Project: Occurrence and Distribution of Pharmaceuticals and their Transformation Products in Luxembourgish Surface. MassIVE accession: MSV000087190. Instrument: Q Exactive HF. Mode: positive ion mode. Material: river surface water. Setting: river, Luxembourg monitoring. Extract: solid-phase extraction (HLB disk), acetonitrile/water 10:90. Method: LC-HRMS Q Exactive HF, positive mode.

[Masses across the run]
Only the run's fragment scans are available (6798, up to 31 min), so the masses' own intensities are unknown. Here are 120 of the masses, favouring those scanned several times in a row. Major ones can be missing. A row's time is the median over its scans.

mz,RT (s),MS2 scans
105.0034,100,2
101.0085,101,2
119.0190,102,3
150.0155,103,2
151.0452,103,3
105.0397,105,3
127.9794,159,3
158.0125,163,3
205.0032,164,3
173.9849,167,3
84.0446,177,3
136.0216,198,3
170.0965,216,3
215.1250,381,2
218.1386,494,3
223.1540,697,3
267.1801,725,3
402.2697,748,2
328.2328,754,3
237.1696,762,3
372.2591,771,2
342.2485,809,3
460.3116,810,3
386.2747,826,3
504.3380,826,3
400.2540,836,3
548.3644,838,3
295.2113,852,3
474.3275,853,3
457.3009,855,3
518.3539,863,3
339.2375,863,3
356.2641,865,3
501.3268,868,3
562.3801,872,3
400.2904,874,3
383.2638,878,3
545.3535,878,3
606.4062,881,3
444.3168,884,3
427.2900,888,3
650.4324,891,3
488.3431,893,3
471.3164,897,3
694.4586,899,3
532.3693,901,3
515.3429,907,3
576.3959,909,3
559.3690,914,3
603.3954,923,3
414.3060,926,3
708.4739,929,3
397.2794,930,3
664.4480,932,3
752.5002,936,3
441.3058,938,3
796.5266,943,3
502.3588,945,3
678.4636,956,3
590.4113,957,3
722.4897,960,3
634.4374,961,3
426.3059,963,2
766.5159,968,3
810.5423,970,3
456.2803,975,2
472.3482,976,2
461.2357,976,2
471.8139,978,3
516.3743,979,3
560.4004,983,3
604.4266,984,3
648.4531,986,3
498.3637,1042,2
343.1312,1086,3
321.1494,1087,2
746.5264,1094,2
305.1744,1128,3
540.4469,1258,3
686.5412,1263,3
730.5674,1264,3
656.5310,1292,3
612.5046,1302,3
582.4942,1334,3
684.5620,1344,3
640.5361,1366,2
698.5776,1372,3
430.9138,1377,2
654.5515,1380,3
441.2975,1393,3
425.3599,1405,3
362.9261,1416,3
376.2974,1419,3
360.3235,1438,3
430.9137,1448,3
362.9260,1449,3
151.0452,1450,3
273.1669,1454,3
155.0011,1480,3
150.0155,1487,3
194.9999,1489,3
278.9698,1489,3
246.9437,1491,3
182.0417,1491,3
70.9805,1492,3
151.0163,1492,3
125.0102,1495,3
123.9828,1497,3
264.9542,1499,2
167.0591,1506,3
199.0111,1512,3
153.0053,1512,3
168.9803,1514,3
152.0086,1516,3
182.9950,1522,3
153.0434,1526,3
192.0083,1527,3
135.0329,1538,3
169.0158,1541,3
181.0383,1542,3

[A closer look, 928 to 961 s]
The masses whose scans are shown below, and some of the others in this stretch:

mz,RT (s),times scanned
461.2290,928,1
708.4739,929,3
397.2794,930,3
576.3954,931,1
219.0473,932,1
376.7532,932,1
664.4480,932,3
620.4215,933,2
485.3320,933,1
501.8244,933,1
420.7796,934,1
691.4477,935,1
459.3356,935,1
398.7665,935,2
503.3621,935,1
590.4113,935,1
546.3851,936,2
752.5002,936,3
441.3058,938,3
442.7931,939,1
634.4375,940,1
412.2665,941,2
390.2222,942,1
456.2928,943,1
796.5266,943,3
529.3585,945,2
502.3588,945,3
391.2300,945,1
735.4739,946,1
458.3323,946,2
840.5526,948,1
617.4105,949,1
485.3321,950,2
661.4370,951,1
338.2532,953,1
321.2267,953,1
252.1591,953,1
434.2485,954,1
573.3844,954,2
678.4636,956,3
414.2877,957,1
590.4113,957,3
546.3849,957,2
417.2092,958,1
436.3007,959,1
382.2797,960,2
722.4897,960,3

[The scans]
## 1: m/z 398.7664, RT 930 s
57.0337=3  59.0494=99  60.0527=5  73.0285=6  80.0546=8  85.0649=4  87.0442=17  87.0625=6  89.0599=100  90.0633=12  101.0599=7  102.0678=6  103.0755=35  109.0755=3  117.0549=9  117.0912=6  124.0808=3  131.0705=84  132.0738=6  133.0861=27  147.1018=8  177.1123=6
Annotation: Low-mass fragments fit 117.0912 C6H13O2+, 117.0549 C5H9O3+, 89.0599 C4H9O2+, 87.0442 C4H7O2+, 73.0285 C3H5O2+, 59.0494 C3H7O+. No formula scored well. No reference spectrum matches.

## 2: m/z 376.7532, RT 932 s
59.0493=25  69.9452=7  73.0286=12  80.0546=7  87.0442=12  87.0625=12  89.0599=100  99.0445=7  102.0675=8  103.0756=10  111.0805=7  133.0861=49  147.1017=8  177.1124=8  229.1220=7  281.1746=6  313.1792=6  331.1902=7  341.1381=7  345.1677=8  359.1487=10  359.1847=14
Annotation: Low-mass fragments fit 103.0756 C5H11O2+, 99.0445 C5H7O2+, 89.0599 C4H9O2+, 87.0442 C4H7O2+, 73.0286 C3H5O2+, 59.0493 C3H7O+. No formula scored well. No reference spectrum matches.

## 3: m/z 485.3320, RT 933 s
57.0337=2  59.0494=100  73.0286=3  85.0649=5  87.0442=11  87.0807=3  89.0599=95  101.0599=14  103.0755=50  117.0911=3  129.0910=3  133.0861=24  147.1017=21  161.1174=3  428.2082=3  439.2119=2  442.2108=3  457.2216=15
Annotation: C23H49O10+; most likely C23H48O10 as [M+H]+. No structure assigned. Confidence 0.83. Likely class: Organooxygen compounds.
Peaks:
147.1017 = C7H15O3+
133.0861 = C6H13O3+
103.0755 = C5H11O2+
101.0599 = C5H9O2+
89.0599 = C4H9O2+
87.0442 = C4H7O2+
85.0649 = C5H9O+
59.0494 = C3H7O+

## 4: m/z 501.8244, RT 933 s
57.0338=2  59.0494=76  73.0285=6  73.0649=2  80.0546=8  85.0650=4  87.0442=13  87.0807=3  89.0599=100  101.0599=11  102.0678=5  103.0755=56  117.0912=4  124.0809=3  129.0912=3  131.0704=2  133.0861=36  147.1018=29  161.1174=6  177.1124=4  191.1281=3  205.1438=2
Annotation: Low-mass fragments fit 103.0755 C5H11O2+, 101.0599 C5H9O2+, 89.0599 C4H9O2+, 87.0442 C4H7O2+, 73.0285 C3H5O2+, 59.0494 C3H7O+. No formula scored well. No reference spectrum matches.

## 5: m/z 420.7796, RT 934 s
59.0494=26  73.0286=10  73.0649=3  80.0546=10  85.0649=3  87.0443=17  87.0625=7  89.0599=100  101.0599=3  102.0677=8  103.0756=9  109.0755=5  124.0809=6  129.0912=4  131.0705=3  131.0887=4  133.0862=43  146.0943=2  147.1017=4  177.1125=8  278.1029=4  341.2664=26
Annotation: Low-mass fragments fit 133.0862 C6H13O3+, 109.0755 C6H9N2+, 103.0756 C5H11O2+, 89.0599 C4H9O2+, 87.0443 C4H7O2+, 73.0286 C3H5O2+, 59.0494 C3H7O+. No formula scored well. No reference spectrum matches.

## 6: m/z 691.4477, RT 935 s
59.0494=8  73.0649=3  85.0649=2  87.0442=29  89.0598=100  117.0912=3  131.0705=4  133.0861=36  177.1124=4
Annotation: Tentative composition C32H67O15+. Confidence 0.72.
Peaks:
133.0861 = C6H13O3+
131.0705 = C6H11O3+
89.0598 = C4H9O2+
87.0442 = C4H7O2+
59.0494 = C3H7O+

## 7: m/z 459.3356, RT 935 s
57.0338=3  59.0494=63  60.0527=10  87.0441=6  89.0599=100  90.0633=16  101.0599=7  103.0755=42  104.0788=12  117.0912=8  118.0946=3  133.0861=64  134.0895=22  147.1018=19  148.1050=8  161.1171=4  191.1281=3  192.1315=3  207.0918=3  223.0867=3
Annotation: C21H48NO9+; most likely C21H44O9 as [M+NH4]+. No structure assigned. Confidence 0.80. Likely class: Organooxygen compounds. What was isolated is the M+1 isotope of that ion.

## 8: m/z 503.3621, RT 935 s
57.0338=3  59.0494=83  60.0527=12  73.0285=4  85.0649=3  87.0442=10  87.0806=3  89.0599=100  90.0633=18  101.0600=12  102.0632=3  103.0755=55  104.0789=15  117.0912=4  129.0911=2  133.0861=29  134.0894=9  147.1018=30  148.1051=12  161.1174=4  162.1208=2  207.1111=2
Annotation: C23H52NO10+; most likely C23H48O10 as [M+NH4]+. No structure assigned. Confidence 0.90. Likely class: Organooxygen compounds. What was isolated is the M+1 isotope of that ion.

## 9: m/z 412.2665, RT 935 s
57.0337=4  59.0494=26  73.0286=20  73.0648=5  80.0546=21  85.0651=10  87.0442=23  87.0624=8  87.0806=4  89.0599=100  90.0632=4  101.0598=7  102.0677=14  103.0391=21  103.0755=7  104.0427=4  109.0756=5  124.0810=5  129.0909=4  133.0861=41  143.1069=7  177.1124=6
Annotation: Low-mass fragments fit 103.0391 C4H7O3+, 89.0599 C4H9O2+, 87.0442 C4H7O2+, 85.0651 C5H9O+, 73.0286 C3H5O2+, 59.0494 C3H7O+. No formula scored well. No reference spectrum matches.

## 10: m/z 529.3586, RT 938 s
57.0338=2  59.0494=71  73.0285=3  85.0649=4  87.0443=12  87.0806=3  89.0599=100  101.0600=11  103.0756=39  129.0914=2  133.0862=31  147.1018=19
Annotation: Tentative composition C25H53O11+. Confidence 0.84. Likely class: Organooxygen compounds.
Peaks:
147.1018 = C7H15O3+
133.0862 = C6H13O3+
103.0756 = C5H11O2+
101.0600 = C5H9O2+
89.0599 = C4H9O2+
87.0443 = C4H7O2+
59.0494 = C3H7O+

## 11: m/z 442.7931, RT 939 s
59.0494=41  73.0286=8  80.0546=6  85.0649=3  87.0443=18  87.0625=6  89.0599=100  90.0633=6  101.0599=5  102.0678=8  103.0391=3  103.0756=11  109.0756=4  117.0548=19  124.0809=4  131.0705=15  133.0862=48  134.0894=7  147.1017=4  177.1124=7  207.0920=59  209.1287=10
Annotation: Low-mass fragments fit 131.0705 C6H11O3+, 117.0548 C5H9O3+, 103.0756 C5H11O2+, 101.0599 C5H9O2+, 89.0599 C4H9O2+, 87.0443 C4H7O2+, 73.0286 C3H5O2+, 59.0494 C3H7O+. No formula scored well. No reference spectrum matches.

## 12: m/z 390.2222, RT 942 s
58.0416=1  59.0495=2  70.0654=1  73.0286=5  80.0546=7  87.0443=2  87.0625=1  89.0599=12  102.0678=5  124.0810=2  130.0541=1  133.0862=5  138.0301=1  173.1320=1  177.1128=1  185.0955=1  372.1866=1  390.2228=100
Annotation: Low-mass fragments fit 133.0862 C6H13O3+, 89.0599 C4H9O2+, 87.0443 C4H7O2+, 73.0286 C3H5O2+, 59.0495 C3H7O+. No formula scored well. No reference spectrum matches.

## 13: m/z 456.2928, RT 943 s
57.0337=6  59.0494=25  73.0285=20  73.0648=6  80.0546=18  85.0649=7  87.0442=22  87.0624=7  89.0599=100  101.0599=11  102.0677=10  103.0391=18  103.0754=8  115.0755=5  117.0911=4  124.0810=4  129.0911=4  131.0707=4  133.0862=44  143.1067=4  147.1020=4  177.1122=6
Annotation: Low-mass fragments fit 133.0862 C6H13O3+, 103.0391 C4H7O3+, 101.0599 C5H9O2+, 89.0599 C4H9O2+, 87.0442 C4H7O2+, 73.0285 C3H5O2+, 59.0494 C3H7O+, 57.0337 C3H5O+. Tentative formulas, best first: C22H43NNaO7+ 0.09. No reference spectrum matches.

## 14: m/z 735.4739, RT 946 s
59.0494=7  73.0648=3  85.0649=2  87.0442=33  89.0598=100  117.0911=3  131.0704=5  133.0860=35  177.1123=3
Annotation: Tentative composition C34H71O16+. This ion alone may not settle the call. Confidence 0.81.
Peaks:
133.0860 = C6H13O3+
131.0704 = C6H11O3+
89.0598 = C4H9O2+
87.0442 = C4H7O2+
59.0494 = C3H7O+

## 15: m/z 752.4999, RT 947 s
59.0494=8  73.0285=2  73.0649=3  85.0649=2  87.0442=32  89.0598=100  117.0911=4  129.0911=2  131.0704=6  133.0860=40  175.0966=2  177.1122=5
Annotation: C34H74NO16+; most likely C34H70O16 as [M+NH4]+. No structure assigned. Confidence 0.83.
Peaks:
177.1122 = C8H17O4+
133.0860 = C6H13O3+
131.0704 = C6H11O3+
89.0598 = C4H9O2+
87.0442 = C4H7O2+
59.0494 = C3H7O+

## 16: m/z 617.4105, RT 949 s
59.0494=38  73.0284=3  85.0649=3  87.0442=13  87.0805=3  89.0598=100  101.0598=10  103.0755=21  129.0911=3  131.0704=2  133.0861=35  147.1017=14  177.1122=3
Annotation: Tentative composition C29H61O13+. Confidence 0.85. Likely class: Organooxygen compounds.
Peaks:
147.1017 = C7H15O3+
133.0861 = C6H13O3+
103.0755 = C5H11O2+
101.0598 = C5H9O2+
89.0598 = C4H9O2+
87.0442 = C4H7O2+
59.0494 = C3H7O+

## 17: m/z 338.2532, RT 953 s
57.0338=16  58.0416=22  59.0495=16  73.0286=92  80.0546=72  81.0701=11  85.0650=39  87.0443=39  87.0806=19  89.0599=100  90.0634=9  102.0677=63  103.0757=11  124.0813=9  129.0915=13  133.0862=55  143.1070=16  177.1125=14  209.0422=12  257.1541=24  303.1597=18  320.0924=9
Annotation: Low-mass fragments fit 133.0862 C6H13O3+, 129.0915 C7H13O2+, 103.0757 C5H11O2+, 89.0599 C4H9O2+, 87.0806 C5H11O+, 87.0443 C4H7O2+, 85.0650 C5H9O+, 81.0701 C6H9+, 73.0286 C3H5O2+, 59.0495 C3H7O+, 57.0338 C3H5O+. No formula scored well. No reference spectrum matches.

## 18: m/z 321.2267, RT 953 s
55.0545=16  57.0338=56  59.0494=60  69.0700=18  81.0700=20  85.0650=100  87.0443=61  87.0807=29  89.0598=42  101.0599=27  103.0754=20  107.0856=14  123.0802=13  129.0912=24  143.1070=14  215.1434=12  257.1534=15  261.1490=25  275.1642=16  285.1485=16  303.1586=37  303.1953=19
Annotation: Tentative composition C16H33O6+. Confidence 0.62.
Candidates for C16H32O6 [M+H]+, with the chance of each:
CC(COCC1CCCO1)OCC(C)OCC(C)OCCO: 0.06
CC(O)COC(C)COC(C)COCCOCC1CCCO1: 0.04
not listed: 0.90
Peaks:
143.1070 = C8H15O2+ loss of C8H18O4
129.0912 = C7H13O2+ loss of C9H20O4
123.0802 = C8H11O+
107.0856 = C8H11+
103.0754 = C5H11O2+
101.0599 = C5H9O2+
89.0598 = C4H9O2+
87.0807 = C5H11O+
87.0443 = C4H7O2+
85.0650 = C5H9O+
81.0700 = C6H9+
69.0700 = C5H9+
59.0494 = C3H7O+
57.0338 = C3H5O+
55.0545 = C4H7+

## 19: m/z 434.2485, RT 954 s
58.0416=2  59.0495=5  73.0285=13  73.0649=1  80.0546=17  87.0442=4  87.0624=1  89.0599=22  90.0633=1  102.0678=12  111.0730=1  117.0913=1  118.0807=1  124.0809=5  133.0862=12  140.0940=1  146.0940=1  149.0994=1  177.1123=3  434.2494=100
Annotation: Low-mass fragments fit 133.0862 C6H13O3+, 89.0599 C4H9O2+, 87.0442 C4H7O2+, 73.0285 C3H5O2+, 59.0495 C3H7O+. No formula scored well. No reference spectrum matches.

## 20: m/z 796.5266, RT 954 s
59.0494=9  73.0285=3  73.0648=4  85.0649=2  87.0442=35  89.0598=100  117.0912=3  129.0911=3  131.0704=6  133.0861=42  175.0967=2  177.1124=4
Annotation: C36H78NO17+; most likely C36H74O17 as [M+NH4]+. No structure assigned. Confidence 0.79. Likely class: Organooxygen compounds.
Peaks:
177.1124 = C8H17O4+
133.0861 = C6H13O3+
131.0704 = C6H11O3+
89.0598 = C4H9O2+
87.0442 = C4H7O2+
59.0494 = C3H7O+

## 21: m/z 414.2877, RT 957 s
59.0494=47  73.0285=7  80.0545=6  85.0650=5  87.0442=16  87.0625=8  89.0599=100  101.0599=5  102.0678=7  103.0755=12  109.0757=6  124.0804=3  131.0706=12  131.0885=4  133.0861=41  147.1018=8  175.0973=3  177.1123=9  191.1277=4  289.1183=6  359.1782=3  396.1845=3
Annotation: Low-mass fragments fit 147.1018 C7H15O3+, 131.0706 C6H11O3+, 109.0757 C6H9N2+, 89.0599 C4H9O2+, 87.0442 C4H7O2+, 73.0285 C3H5O2+, 59.0494 C3H7O+. No formula scored well. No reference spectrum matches.

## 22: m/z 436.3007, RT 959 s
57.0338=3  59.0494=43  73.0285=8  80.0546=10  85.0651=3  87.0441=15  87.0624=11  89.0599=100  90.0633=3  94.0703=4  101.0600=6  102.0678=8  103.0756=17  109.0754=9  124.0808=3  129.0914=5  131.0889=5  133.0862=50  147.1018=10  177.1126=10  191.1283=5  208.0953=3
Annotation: Low-mass fragments fit 133.0862 C6H13O3+, 109.0754 C6H9N2+, 103.0756 C5H11O2+, 101.0600 C5H9O2+, 89.0599 C4H9O2+, 87.0441 C4H7O2+, 73.0285 C3H5O2+, 59.0494 C3H7O+. No formula scored well. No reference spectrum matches.

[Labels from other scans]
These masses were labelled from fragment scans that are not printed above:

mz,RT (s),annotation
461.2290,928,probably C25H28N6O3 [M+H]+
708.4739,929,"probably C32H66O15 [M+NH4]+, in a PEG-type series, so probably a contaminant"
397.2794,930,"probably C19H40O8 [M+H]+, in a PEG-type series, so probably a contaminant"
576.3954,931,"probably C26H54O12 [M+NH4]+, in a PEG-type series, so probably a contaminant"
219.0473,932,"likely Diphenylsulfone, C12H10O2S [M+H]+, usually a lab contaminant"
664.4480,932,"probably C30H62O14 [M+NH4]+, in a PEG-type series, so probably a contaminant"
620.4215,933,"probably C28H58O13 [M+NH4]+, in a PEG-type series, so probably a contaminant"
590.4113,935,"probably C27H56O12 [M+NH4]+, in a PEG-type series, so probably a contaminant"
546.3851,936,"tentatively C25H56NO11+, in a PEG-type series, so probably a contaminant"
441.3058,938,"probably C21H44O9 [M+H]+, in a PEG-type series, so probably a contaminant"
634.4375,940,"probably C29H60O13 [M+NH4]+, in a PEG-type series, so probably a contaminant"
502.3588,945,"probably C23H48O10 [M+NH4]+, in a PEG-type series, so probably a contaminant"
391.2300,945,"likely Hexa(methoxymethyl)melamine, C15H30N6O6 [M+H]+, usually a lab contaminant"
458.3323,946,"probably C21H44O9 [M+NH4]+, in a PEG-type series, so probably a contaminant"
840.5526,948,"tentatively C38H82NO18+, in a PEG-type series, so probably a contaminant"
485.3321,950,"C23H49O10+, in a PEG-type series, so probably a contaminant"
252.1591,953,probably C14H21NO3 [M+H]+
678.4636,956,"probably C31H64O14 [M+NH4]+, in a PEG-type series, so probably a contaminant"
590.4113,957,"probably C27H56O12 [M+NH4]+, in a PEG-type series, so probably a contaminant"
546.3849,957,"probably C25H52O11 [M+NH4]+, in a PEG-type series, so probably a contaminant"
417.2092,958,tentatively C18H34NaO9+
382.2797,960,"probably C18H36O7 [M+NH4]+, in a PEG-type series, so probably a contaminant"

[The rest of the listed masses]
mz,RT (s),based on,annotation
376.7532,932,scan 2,unknown
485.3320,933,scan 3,"probably C23H48O10 [M+H]+, in a PEG-type series, so probably a contaminant"
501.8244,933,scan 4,unknown
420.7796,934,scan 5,unknown
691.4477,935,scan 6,"tentatively C32H67O15+, in a PEG-type series, so probably a contaminant"
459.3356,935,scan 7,perhaps an isotope peak of C21H48NO9+
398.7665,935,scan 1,unknown
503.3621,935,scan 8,perhaps an isotope peak of C23H52NO10+
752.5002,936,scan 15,"probably C34H70O16 [M+NH4]+, in a PEG-type series, so probably a contaminant"
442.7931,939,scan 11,unknown
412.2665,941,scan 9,unknown
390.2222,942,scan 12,unknown
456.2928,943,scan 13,unknown
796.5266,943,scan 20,"probably C36H74O17 [M+NH4]+, in a PEG-type series, so probably a contaminant"
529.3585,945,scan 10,"tentatively C25H53O11+, in a PEG-type series, so probably a contaminant"
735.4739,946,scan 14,"tentatively C34H71O16+, in a PEG-type series, so probably a contaminant"
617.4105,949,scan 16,"tentatively C29H61O13+, in a PEG-type series, so probably a contaminant"
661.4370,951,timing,"probably [M+H]+ of the molecule that gives 678.4636 (C31H64O14), in a PEG-type series, so probably a contaminant"
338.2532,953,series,"likely a PEG-type polymer or detergent, in a series 44.026 Da apart in neutral mass"
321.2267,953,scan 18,tentatively C16H33O6+
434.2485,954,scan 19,unknown
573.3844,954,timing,"probably [M+H]+ of the molecule that gives 590.4113 (C27H56O12), in a PEG-type series, so probably a contaminant"
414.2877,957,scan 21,unknown
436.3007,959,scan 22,unknown
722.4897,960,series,"likely a PEG-type polymer or detergent, in a series 44.026 Da apart in neutral mass"

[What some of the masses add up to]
- At 956 s, 2 masses probably come from one molecule, C31H64O14, in a PEG-type series, so probably a contaminant: 678.4636 [M+NH4]+ and 661.4370 [M+H]+.
- At 957 s, 2 masses probably come from one molecule, C27H56O12, in a PEG-type series, so probably a contaminant: 590.4113 [M+NH4]+ and 573.3844 [M+H]+.